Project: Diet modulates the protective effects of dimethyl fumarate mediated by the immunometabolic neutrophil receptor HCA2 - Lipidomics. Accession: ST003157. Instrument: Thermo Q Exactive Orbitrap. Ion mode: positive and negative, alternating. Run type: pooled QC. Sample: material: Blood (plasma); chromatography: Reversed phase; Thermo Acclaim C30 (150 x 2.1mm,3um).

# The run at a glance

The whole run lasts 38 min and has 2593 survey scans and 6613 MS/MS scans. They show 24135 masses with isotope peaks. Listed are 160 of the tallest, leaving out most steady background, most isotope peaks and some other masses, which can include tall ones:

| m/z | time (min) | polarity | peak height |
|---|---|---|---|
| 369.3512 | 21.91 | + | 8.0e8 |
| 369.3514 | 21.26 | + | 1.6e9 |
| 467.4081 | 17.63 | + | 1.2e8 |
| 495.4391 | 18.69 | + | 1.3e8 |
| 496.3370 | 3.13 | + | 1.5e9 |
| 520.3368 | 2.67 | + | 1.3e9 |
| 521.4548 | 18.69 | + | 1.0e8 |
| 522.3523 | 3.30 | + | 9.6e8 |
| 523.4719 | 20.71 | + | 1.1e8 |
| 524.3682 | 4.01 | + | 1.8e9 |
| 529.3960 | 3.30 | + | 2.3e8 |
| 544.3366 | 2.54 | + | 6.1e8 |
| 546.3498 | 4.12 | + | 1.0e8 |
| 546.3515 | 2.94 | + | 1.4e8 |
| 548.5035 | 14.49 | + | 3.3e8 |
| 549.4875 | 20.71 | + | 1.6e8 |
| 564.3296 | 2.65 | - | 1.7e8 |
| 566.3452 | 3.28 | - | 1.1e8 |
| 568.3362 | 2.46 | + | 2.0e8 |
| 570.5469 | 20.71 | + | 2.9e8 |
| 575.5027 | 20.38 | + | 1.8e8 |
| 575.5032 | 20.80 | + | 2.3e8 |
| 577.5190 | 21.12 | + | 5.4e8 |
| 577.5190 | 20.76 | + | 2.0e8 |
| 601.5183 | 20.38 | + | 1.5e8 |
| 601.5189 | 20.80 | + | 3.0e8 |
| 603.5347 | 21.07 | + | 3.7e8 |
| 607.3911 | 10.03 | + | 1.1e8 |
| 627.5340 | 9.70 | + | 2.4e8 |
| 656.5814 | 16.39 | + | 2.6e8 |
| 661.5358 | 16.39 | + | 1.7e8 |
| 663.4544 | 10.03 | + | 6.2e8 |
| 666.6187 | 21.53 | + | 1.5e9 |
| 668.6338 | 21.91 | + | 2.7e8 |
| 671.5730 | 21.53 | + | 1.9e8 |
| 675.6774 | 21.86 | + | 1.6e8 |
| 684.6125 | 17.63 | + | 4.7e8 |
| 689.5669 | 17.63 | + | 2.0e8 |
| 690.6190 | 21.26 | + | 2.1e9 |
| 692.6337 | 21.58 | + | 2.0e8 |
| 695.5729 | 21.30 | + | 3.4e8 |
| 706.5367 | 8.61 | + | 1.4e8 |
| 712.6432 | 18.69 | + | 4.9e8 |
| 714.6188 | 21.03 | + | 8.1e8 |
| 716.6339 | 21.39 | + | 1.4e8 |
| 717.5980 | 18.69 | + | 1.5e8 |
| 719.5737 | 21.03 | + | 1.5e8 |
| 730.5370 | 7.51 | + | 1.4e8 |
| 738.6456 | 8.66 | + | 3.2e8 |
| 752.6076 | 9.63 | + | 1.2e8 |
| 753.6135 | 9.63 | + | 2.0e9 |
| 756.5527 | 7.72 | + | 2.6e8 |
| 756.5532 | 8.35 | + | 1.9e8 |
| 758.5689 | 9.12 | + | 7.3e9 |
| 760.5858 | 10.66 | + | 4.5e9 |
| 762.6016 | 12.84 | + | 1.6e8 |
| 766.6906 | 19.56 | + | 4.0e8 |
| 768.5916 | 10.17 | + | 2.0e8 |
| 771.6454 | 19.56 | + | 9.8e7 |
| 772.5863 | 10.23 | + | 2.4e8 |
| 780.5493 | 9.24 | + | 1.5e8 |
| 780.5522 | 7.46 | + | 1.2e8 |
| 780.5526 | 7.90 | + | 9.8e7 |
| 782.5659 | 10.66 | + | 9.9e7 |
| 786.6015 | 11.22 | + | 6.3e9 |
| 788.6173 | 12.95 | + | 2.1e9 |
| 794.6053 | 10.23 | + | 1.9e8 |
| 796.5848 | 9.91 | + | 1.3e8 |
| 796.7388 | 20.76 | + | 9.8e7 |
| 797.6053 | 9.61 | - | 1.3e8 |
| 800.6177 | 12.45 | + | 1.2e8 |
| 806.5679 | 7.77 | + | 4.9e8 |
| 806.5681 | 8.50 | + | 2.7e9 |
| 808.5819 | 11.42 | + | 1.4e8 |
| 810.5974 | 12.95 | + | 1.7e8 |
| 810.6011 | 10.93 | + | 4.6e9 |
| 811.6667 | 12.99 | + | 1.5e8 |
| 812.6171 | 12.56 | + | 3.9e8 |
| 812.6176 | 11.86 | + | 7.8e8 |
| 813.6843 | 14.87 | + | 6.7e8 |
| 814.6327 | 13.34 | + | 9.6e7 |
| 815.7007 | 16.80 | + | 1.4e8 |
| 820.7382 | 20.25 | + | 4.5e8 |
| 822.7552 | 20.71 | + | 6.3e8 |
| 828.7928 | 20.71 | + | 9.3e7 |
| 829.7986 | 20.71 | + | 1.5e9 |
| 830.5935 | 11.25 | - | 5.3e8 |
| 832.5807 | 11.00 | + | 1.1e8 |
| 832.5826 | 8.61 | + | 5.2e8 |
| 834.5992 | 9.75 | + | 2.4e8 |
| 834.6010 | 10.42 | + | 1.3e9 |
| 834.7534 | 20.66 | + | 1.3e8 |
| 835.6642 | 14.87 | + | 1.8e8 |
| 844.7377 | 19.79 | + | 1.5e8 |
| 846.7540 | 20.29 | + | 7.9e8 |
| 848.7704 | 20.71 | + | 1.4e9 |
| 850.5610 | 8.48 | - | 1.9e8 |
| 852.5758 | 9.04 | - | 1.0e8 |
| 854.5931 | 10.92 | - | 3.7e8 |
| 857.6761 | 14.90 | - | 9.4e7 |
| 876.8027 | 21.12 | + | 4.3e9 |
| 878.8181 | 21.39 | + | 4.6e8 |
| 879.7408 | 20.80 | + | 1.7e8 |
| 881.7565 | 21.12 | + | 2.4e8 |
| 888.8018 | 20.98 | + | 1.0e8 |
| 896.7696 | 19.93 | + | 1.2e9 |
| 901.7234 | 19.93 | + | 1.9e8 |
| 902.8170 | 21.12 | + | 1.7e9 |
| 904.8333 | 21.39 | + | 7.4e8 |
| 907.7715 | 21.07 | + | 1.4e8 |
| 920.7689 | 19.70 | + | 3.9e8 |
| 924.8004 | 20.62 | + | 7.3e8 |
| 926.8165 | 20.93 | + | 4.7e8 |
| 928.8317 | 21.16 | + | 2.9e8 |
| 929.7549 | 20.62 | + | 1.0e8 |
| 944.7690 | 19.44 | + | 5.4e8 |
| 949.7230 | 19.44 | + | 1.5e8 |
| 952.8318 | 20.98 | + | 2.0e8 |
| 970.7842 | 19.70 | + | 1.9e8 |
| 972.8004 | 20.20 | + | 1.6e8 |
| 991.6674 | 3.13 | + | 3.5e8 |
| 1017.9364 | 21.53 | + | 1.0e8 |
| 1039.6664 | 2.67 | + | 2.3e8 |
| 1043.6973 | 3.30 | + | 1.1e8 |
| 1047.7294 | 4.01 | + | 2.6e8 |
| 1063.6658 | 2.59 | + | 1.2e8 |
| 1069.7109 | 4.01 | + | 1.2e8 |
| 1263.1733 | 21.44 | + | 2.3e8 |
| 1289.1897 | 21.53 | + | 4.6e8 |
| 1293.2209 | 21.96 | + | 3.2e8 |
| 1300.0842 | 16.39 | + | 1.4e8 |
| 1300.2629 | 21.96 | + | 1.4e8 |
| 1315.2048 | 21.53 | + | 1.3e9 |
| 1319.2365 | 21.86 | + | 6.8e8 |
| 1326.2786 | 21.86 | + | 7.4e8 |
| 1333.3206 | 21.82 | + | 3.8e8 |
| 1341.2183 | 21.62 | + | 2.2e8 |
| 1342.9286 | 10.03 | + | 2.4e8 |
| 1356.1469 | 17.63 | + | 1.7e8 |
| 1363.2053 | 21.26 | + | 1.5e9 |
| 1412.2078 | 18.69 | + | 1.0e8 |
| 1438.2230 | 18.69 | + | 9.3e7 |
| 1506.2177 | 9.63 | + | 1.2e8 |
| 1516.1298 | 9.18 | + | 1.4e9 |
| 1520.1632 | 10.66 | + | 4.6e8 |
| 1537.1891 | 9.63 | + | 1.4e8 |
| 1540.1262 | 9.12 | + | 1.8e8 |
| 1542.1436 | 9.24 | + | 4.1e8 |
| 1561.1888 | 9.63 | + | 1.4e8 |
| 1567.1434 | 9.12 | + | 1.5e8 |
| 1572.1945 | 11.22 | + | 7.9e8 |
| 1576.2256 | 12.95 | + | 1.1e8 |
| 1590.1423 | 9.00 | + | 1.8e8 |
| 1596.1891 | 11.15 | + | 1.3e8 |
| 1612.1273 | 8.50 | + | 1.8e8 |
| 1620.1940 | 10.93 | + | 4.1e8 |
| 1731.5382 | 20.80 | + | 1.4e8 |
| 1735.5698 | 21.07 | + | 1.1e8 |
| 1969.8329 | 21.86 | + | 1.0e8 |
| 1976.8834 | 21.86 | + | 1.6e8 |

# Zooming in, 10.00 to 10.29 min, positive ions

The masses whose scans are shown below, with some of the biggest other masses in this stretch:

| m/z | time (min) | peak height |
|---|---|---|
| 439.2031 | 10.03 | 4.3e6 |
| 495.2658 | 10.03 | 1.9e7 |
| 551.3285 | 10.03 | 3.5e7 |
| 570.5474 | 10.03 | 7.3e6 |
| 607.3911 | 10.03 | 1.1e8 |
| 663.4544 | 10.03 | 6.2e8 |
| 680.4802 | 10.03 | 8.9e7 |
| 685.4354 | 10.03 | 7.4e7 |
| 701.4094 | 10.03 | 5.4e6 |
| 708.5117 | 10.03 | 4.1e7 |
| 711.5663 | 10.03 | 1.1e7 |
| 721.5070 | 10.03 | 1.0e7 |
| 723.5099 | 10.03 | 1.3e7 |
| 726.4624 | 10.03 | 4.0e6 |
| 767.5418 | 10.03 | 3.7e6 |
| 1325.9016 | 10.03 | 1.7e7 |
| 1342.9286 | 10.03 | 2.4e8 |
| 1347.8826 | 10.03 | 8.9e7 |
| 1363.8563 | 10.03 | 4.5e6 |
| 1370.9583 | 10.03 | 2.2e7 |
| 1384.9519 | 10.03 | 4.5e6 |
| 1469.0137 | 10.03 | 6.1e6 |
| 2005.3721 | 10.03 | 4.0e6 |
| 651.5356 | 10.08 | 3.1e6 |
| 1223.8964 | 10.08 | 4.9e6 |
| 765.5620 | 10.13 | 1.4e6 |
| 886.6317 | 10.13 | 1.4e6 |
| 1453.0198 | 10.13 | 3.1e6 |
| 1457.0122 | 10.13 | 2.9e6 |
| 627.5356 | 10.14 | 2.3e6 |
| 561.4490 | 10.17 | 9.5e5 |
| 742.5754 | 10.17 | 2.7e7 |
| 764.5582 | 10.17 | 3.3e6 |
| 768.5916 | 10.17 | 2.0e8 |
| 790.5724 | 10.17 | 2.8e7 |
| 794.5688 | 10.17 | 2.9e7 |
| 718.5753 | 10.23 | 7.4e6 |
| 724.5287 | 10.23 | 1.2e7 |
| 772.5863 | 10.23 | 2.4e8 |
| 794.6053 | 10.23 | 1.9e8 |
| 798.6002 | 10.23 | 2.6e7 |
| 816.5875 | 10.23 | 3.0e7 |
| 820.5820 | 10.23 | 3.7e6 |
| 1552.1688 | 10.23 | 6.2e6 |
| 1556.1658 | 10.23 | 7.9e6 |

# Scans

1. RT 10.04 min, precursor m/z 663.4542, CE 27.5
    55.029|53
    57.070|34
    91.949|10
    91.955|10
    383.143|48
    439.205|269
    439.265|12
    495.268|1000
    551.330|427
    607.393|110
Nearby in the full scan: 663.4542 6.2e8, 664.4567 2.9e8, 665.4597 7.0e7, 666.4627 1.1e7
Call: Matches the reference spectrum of Tris(2,4-di-tert-butylphenyl)phosphate. Formula C42H63O4P, ion [M+H]+, structure CC(C)(C)c1ccc(OP(=O)(Oc2ccc(C(C)(C)C)cc2C(C)(C)C)Oc2ccc(C(C)(C)C)cc2C(C)(C)C)c(C(C)(C)C)c1.
Peaks:
  383.143 C22H24O4P+
  439.205 C26H32O4P+
  495.268 C30H40O4P+
  551.330 C34H48O4P+
  607.393 C38H56O4P+ (loss of C4H8)

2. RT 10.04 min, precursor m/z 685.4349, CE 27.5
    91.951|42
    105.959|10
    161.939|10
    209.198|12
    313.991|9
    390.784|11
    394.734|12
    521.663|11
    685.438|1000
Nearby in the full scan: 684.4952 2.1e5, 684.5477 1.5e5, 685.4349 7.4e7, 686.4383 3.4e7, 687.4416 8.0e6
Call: Appears at about the same time as scan 1, and together they fit one molecule, C42H63O4P, as [M+H]+ there and [M+Na]+ here. The ion is then C42H63NaO4P+.

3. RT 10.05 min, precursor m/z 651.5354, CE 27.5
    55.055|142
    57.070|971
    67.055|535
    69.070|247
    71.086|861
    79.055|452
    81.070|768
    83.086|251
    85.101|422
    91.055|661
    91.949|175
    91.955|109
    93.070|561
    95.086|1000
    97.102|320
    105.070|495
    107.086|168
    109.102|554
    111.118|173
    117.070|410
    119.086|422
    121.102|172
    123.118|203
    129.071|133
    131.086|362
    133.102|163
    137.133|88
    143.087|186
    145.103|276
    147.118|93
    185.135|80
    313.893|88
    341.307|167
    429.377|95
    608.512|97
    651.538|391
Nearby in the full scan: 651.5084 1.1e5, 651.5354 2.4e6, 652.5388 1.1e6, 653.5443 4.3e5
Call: Best ion formula, uncertain: C43H71O4+.
Peaks:
  55.055 C4H7+
  57.070 C4H9+
  67.055 C5H7+
  69.070 C5H9+
  71.086 C5H11+
  79.055 C6H7+
  81.070 C6H9+
  83.086 C6H11+
  85.101 C6H13+
  91.055 C7H7+
  93.070 C7H9+
  95.086 C7H11+
  97.102 C7H13+
  105.070 C8H9+
  107.086 C8H11+
  109.102 C8H13+
  111.118 C8H15+
  117.070 C9H9+
  119.086 C9H11+
  121.102 C9H13+
  123.118 C9H15+
  129.071 C10H9+
  131.086 C10H11+
  133.102 C10H13+
  137.133 C10H17+
  143.087 C11H11+
  145.103 C11H13+
  147.118 C11H15+
  341.307 C21H41O3+
  429.377 C29H49O2+
  651.538 precursor

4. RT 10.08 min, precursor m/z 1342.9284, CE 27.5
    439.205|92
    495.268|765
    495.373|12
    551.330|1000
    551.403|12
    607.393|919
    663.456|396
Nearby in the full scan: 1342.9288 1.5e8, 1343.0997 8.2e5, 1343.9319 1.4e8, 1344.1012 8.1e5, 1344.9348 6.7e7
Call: Elutes with scan 1, and together they fit one molecule, C42H63O4P, as [M+H]+ there and [2M+NH4]+ here. So this ion is probably C84H130NO8P2+.

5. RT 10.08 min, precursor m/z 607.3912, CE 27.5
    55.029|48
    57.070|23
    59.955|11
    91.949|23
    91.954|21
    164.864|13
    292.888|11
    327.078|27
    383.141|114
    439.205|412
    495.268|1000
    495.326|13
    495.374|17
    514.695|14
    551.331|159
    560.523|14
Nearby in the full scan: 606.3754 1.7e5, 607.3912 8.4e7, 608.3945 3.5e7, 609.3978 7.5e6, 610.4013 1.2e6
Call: Elutes with scan 1, which has this ion among its fragments, so it may be a piece broken off in the ion source. Going by this scan only: Likely formula C38H55O4P ([M+H]+, ion C38H56O4P+). (p = 0.88). Likely class: Organic phosphoric acids and derivatives.
Structure candidates for C38H55O4P [M+H]+, most likely first:
  CC(C)(C)c1ccc(OP(=O)(Oc2ccc(C(C)(C)C)cc2C(C)(C)C)Oc2ccc(C(C)(C)C)cc2C(C)(C)C)cc1 (in silico) 16%
  (2-tert-butylphenyl) bis(2,4-ditert-butylphenyl) phosphate, CC(C)(C)c1ccc(OP(=O)(Oc2ccccc2C(C)(C)C)Oc2ccc(C(C)(C)C)cc2C(C)(C)C)c(C(C)(C)C)c1 4%
  not listed 80%
Peaks:
  383.141 C22H24O4P+
  439.205 C26H32O4P+
  495.268 C30H40O4P+
  551.331 C34H48O4P+ (loss of C4H8)

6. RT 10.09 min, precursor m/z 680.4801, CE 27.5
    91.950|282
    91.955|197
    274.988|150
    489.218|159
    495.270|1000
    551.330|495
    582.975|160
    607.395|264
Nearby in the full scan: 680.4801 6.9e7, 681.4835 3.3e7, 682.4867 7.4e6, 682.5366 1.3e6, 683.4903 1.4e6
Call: Comes out with scan 1, and together they fit one molecule, C42H63O4P, as [M+H]+ there and [M+NH4]+ here. [M+NH4]+ of C42H63O4P; a weak lead is Tris(2,4-di-tert-butylphenyl)phosphate, CC(C)(C)c1ccc(OP(=O)(Oc2ccc(C(C)(C)C)cc2C(C)(C)C)Oc2ccc(C(C)(C)C)cc2C(C)(C)C)c(C(C)(C)C)c1 or something close to it. (p = 0.67).
Structure candidates for C42H63O4P [M+NH4]+, most likely first:
  Tris(2,4-di-tert-butylphenyl)phosphate, CC(C)(C)c1ccc(OP(=O)(Oc2ccc(C(C)(C)C)cc2C(C)(C)C)Oc2ccc(C(C)(C)C)cc2C(C)(C)C)c(C(C)(C)C)c1 45%
  tris(3,5-ditert-butylphenyl) phosphate, CC(C)(C)c1cc(OP(=O)(Oc2cc(C(C)(C)C)cc(C(C)(C)C)c2)Oc2cc(C(C)(C)C)cc(C(C)(C)C)c2)cc(C(C)(C)C)c1 7%
  tris(3,4-ditert-butylphenyl) phosphate, CC(C)(C)c1ccc(OP(=O)(Oc2ccc(C(C)(C)C)c(C(C)(C)C)c2)Oc2ccc(C(C)(C)C)c(C(C)(C)C)c2)cc1C(C)(C)C 4%
  tris(2,5-ditert-butylphenyl) phosphate, CC(C)(C)c1ccc(C(C)(C)C)c(OP(=O)(Oc2cc(C(C)(C)C)ccc2C(C)(C)C)Oc2cc(C(C)(C)C)ccc2C(C)(C)C)c1 4%
  not listed 40%
Peaks:
  495.270 C30H40O4P+
  551.330 C34H48O4P+
  607.395 C38H56O4P+ (loss of C4H11N)

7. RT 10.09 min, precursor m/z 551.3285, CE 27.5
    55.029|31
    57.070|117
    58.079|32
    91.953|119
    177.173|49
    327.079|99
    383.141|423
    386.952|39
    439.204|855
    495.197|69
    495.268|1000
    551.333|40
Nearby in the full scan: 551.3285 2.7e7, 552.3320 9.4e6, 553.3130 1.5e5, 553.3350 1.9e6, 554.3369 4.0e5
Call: Elutes with scan 1, which has this ion among its fragments, so it may be a piece broken off in the ion source. Without that clue: Tentatively bis(2,4-ditert-butylphenyl) phenyl phosphate, CC(C)(C)c1ccc(OP(=O)(Oc2ccccc2)Oc2ccc(C(C)(C)C)cc2C(C)(C)C)c(C(C)(C)C)c1 (C34H47O4P, [M+H]+). (p = 0.54). Likely class: Organic phosphoric acids and derivatives.
Structure candidates for C34H47O4P [M+H]+, most likely first:
  bis(2,4-ditert-butylphenyl) phenyl phosphate, CC(C)(C)c1ccc(OP(=O)(Oc2ccccc2)Oc2ccc(C(C)(C)C)cc2C(C)(C)C)c(C(C)(C)C)c1 54%
  not listed 46%
Peaks:
  57.070 C4H9+
  327.079 C18H16O4P+
  383.141 C22H24O4P+
  439.204 C26H32O4P+
  495.268 C30H40O4P+ (loss of C4H8)
  551.333 precursor

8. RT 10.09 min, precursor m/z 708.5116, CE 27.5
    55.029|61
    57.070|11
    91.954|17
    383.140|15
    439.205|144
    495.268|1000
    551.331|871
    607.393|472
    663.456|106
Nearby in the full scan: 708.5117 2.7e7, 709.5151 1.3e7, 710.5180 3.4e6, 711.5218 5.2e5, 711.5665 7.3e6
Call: Losses from the precursor: C2H7N to 663.456. Fragments with one fitting formula: 55.029 C2H3N2+.

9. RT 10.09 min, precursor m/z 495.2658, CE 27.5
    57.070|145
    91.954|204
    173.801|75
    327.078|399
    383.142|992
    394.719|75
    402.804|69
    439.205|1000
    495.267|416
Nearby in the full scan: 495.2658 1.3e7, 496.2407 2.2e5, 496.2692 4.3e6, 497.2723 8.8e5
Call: Comes out with scan 1, whose fragments include this mass, so it may be a piece formed before the scan. Without that clue: Tentatively tris(4-tert-butylphenyl) phosphate, CC(C)(C)c1ccc(OP(=O)(Oc2ccc(C(C)(C)C)cc2)Oc2ccc(C(C)(C)C)cc2)cc1 (C30H39O4P, [M+H]+). (p = 0.51). Likely class: Organic phosphoric acids and derivatives.
Structure candidates for C30H39O4P [M+H]+, most likely first:
  tris(4-tert-butylphenyl) phosphate, CC(C)(C)c1ccc(OP(=O)(Oc2ccc(C(C)(C)C)cc2)Oc2ccc(C(C)(C)C)cc2)cc1 51%
  Tris(tert-butylphenyl) phosphate, CC(C)(C)c1ccccc1OP(=O)(Oc1ccccc1C(C)(C)C)Oc1ccccc1C(C)(C)C 9%
  tris[4-(2-methylpropyl)phenyl] phosphate, CC(C)Cc1ccc(OP(=O)(Oc2ccc(CC(C)C)cc2)Oc2ccc(CC(C)C)cc2)cc1 6%
  not listed 34%
Peaks:
  57.070 C4H9+
  327.078 C18H16O4P+
  383.142 C22H24O4P+
  439.205 C26H32O4P+ (loss of C4H8)
  495.267 precursor

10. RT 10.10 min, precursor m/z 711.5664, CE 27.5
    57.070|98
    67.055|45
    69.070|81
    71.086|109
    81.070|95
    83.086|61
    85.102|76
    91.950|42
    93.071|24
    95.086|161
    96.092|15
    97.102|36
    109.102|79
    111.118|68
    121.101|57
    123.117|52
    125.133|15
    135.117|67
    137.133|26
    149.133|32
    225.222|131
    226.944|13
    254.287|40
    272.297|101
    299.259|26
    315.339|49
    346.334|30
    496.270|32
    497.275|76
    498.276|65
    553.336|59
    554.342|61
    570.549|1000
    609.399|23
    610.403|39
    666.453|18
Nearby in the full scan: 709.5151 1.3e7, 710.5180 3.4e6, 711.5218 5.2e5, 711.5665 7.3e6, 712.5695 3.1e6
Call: Losses from the precursor: C2H8NO4P to 570.549. Fragments with one fitting formula: 135.117 C10H15+, 123.117 C9H15+, 121.101 C9H13+, 111.118 C8H15+, 109.102 C8H13+, 95.086 C7H11+, 85.102 C6H13+, 83.086 C6H11+, 81.070 C6H9+, 71.086 C5H11+, 69.070 C5H9+, 57.070 C4H9+.

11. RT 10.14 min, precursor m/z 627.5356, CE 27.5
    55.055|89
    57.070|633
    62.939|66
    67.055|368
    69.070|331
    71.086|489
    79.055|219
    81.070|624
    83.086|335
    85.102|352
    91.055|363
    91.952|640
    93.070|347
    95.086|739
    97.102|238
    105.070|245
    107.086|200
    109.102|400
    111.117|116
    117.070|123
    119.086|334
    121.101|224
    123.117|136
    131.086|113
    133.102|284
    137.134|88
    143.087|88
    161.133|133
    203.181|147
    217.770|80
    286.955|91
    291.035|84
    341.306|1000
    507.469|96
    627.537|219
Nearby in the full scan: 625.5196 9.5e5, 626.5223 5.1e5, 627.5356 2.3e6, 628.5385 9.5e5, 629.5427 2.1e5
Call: Likely formula C41H72O5 ([M+H-H2O]+, ion C41H71O4+). (p = 0.78).
Peaks:
  55.055 C4H7+
  57.070 C4H9+
  67.055 C5H7+
  69.070 C5H9+
  71.086 C5H11+
  79.055 C6H7+
  81.070 C6H9+
  83.086 C6H11+
  85.102 C6H13+
  91.055 C7H7+
  93.070 C7H9+
  95.086 C7H11+
  97.102 C7H13+
  105.070 C8H9+
  107.086 C8H11+
  109.102 C8H13+
  111.117 C8H15+
  117.070 C9H9+
  119.086 C9H11+
  121.101 C9H13+
  123.117 C9H15+
  131.086 C10H11+
  133.102 C10H13+
  137.134 C10H17+
  143.087 C11H11+
  161.133 C12H17+
  203.181 C15H23+
  341.306 C21H41O3+
  627.537 precursor

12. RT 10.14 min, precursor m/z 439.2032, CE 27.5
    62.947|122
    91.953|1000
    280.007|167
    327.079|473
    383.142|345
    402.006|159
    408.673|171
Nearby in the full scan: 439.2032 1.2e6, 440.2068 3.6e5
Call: Comes out with scan 1, which has this ion among its fragments, so it may be a piece formed before the scan. From this scan alone: Ion formula C26H32O4P+; adduct and structure open. A better scan would help confirm this. Much of the strong signal is not assigned to this ion.

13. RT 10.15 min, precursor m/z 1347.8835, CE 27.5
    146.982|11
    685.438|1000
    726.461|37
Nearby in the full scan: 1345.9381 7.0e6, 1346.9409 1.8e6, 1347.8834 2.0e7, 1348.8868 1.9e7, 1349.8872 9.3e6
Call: Comes out with scan 1, and the two masses fit one molecule, C42H63O4P, as [M+H]+ there and [2M+Na]+ here. That would make the ion C84H126NaO8P2+.

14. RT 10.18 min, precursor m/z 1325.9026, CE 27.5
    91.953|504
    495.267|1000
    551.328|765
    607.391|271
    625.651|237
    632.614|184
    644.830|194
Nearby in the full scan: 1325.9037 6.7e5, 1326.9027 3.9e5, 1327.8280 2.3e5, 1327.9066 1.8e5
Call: Elutes with scan 1, and the two masses fit one molecule, C42H63O4P, as [M+H]+ there and [2M+H]+ here. The ion is then C84H127O8P2+.

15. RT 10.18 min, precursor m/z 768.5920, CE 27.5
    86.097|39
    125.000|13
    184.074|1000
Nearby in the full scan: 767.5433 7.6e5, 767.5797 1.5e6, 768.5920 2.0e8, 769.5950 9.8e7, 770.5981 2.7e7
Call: [M+H]+ of PC O-36:4, C44H82NO7P. (p = 0.93).
Peaks:
  184.074 C5H15NO4P+

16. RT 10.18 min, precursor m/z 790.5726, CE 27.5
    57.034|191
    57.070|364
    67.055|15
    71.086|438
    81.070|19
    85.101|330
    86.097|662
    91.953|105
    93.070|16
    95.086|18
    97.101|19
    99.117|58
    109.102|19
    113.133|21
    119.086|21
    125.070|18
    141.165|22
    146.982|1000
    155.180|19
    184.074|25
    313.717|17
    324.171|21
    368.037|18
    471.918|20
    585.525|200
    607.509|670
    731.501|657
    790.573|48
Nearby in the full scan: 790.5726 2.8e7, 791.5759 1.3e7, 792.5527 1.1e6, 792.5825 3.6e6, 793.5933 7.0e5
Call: Comes out with scan 15, and the two masses fit one molecule, C44H82NO7P, as [M+H]+ there and [M+Na]+ here. That would make the ion C44H82NNaO7P+.
Peaks:
  57.034 C3H5O+
  57.070 C4H9+
  71.086 C5H11+
  85.101 C6H13+
  86.097 C5H12N+
  99.117 C7H15+
  146.982 C2H5NaO4P+
  731.501 C41H73NaO7P+ (loss of C3H9N)
  790.573 precursor

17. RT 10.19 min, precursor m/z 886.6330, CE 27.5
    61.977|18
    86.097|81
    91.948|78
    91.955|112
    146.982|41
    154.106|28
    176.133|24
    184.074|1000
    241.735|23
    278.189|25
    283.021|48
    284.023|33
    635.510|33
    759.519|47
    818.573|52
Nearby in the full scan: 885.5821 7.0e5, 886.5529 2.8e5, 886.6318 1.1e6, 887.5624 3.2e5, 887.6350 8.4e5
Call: Likely formula C52H88NO8P ([M+H]+, ion C52H89NO8P+). (p = 0.84). Likely class: Glycerophospholipids.
Peaks:
  86.097 C5H12N+
  184.074 C5H15NO4P+
  818.573 C47H81NO8P+ (loss of C5H8)

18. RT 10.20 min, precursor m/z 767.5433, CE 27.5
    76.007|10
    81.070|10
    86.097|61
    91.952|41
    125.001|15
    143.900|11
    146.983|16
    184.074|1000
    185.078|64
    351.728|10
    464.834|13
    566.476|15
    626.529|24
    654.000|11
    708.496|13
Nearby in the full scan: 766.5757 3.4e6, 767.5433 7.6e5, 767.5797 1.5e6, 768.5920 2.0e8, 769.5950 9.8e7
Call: Probably PE 38:5, C43H76NO8P, as [M+H]+. The selected precursor is its M+1 isotope peak. (p = 0.85) The spectrum may be mixed.

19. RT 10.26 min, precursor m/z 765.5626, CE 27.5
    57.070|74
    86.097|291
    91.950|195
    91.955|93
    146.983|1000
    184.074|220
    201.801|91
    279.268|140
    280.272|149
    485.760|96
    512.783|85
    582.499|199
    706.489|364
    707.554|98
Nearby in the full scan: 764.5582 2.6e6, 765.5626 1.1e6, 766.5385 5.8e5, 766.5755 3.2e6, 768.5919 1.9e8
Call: Probably PC O-34:3, C42H80NO7P, as [M+Na]+. The selected precursor is its M+1 isotope peak. (p = 0.82)

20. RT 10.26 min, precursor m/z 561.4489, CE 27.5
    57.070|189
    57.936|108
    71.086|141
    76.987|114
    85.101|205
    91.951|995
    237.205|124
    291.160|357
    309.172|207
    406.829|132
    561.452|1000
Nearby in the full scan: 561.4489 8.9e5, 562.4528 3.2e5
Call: Fragments with one fitting formula: 85.101 C6H13+, 71.086 C5H11+, 57.070 C4H9+.

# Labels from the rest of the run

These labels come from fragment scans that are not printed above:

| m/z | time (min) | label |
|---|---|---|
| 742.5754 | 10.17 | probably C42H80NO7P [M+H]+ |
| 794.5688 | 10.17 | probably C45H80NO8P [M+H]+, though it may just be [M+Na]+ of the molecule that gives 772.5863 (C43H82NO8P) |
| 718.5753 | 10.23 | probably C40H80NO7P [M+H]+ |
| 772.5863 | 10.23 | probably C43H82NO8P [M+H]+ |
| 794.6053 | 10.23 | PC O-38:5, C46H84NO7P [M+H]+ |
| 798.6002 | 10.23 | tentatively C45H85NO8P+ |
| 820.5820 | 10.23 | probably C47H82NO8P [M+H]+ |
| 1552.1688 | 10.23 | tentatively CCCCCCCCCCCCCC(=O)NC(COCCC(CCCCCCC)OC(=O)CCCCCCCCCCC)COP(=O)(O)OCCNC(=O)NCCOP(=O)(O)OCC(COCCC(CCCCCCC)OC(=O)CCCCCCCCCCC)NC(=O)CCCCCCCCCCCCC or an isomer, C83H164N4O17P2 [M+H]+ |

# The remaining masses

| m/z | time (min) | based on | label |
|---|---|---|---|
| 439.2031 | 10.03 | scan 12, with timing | C26H32O4P+, probably an in-source fragment of the molecule that gives 663.4544 (putatively Tris(2,4-di-tert-butylphenyl)phosphate), usually a lab contaminant |
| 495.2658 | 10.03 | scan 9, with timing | tentatively tris(4-tert-butylphenyl) phosphate, C30H39O4P [M+H]+, usually a lab contaminant, though it may just be an in-source fragment of the molecule that gives 663.4544 (putatively Tris(2,4-di-tert-butylphenyl)phosphate), usually a lab contaminant |
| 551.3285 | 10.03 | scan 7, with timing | tentatively bis(2,4-ditert-butylphenyl) phenyl phosphate, C34H47O4P [M+H]+, usually a lab contaminant, though it may just be an in-source fragment of the molecule that gives 663.4544 (putatively Tris(2,4-di-tert-butylphenyl)phosphate), usually a lab contaminant |
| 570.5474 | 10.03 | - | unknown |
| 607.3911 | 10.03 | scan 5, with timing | C38H56O4P+, probably an in-source fragment of the molecule that gives 663.4544 (putatively Tris(2,4-di-tert-butylphenyl)phosphate), usually a lab contaminant |
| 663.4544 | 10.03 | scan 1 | putatively Tris(2,4-di-tert-butylphenyl)phosphate, C42H63O4P [M+H]+, usually a lab contaminant |
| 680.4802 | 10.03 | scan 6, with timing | probably [M+NH4]+ of the molecule that gives 663.4544 (putatively Tris(2,4-di-tert-butylphenyl)phosphate), usually a lab contaminant |
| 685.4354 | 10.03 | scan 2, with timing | probably [M+Na]+ of the molecule that gives 663.4544 (putatively Tris(2,4-di-tert-butylphenyl)phosphate), usually a lab contaminant |
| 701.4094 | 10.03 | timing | probably [M+K]+ of the molecule that gives 663.4544 (putatively Tris(2,4-di-tert-butylphenyl)phosphate), usually a lab contaminant |
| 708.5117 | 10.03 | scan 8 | unknown |
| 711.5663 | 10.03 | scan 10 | unknown |
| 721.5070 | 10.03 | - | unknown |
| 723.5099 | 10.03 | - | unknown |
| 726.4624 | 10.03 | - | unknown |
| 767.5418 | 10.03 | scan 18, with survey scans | probably an isotope peak of 766.5385 |
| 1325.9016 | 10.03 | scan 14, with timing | probably [2M+H]+ of the molecule that gives 663.4544 (putatively Tris(2,4-di-tert-butylphenyl)phosphate), usually a lab contaminant |
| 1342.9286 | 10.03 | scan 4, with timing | probably [2M+NH4]+ of the molecule that gives 663.4544 (putatively Tris(2,4-di-tert-butylphenyl)phosphate), usually a lab contaminant |
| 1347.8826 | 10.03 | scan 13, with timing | probably [2M+Na]+ of the molecule that gives 663.4544 (putatively Tris(2,4-di-tert-butylphenyl)phosphate), usually a lab contaminant |
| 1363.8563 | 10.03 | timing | probably [2M+K]+ of the molecule that gives 663.4544 (putatively Tris(2,4-di-tert-butylphenyl)phosphate), usually a lab contaminant |
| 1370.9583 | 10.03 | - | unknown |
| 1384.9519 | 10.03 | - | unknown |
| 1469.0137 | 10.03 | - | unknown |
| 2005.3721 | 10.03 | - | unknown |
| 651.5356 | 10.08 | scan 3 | tentatively C43H71O4+ |
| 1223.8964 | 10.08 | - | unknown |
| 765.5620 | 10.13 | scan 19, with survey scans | probably an isotope peak of 764.5582 |
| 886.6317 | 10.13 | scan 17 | probably C52H88NO8P [M+H]+ |
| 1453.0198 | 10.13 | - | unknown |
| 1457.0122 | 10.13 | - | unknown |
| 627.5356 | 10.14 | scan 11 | probably C41H72O5 [M+H-H2O]+ |
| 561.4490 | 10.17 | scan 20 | unknown |
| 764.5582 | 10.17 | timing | probably [M+Na]+ of the molecule that gives 742.5754 (C42H80NO7P) |
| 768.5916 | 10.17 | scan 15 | PC O-36:4, C44H82NO7P [M+H]+ |
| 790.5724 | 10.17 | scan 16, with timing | probably [M+Na]+ of the molecule that gives 768.5916 (PC O-36:4) |
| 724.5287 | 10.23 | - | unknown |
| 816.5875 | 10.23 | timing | probably [M+Na]+ of the molecule that gives 794.6053 (PC O-38:5) |
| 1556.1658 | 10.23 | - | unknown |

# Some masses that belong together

- At 10.03 min, 10 masses probably come from one molecule, putatively Tris(2,4-di-tert-butylphenyl)phosphate (C42H63O4P), usually a lab contaminant: 663.4544 [M+H]+, 685.4354 [M+Na]+, 680.4802 [M+NH4]+, 701.4094 [M+K]+, 1325.9016 [2M+H]+, 1347.8826 [2M+Na]+, 1342.9286 [2M+NH4]+, 1363.8563 [2M+K]+, 439.2031 fragment and 607.3911 fragment.
- At 10.17 min, 2 masses probably come from one molecule, PC O-36:4 (C44H82NO7P): 768.5916 [M+H]+ and 790.5724 [M+Na]+.
- At 10.17 min, 2 masses probably come from one molecule, C42H80NO7P: 742.5754 [M+H]+ and 764.5582 [M+Na]+.
- At 10.23 min, 2 masses probably come from one molecule, PC O-38:5 (C46H84NO7P): 794.6053 [M+H]+ and 816.5875 [M+Na]+.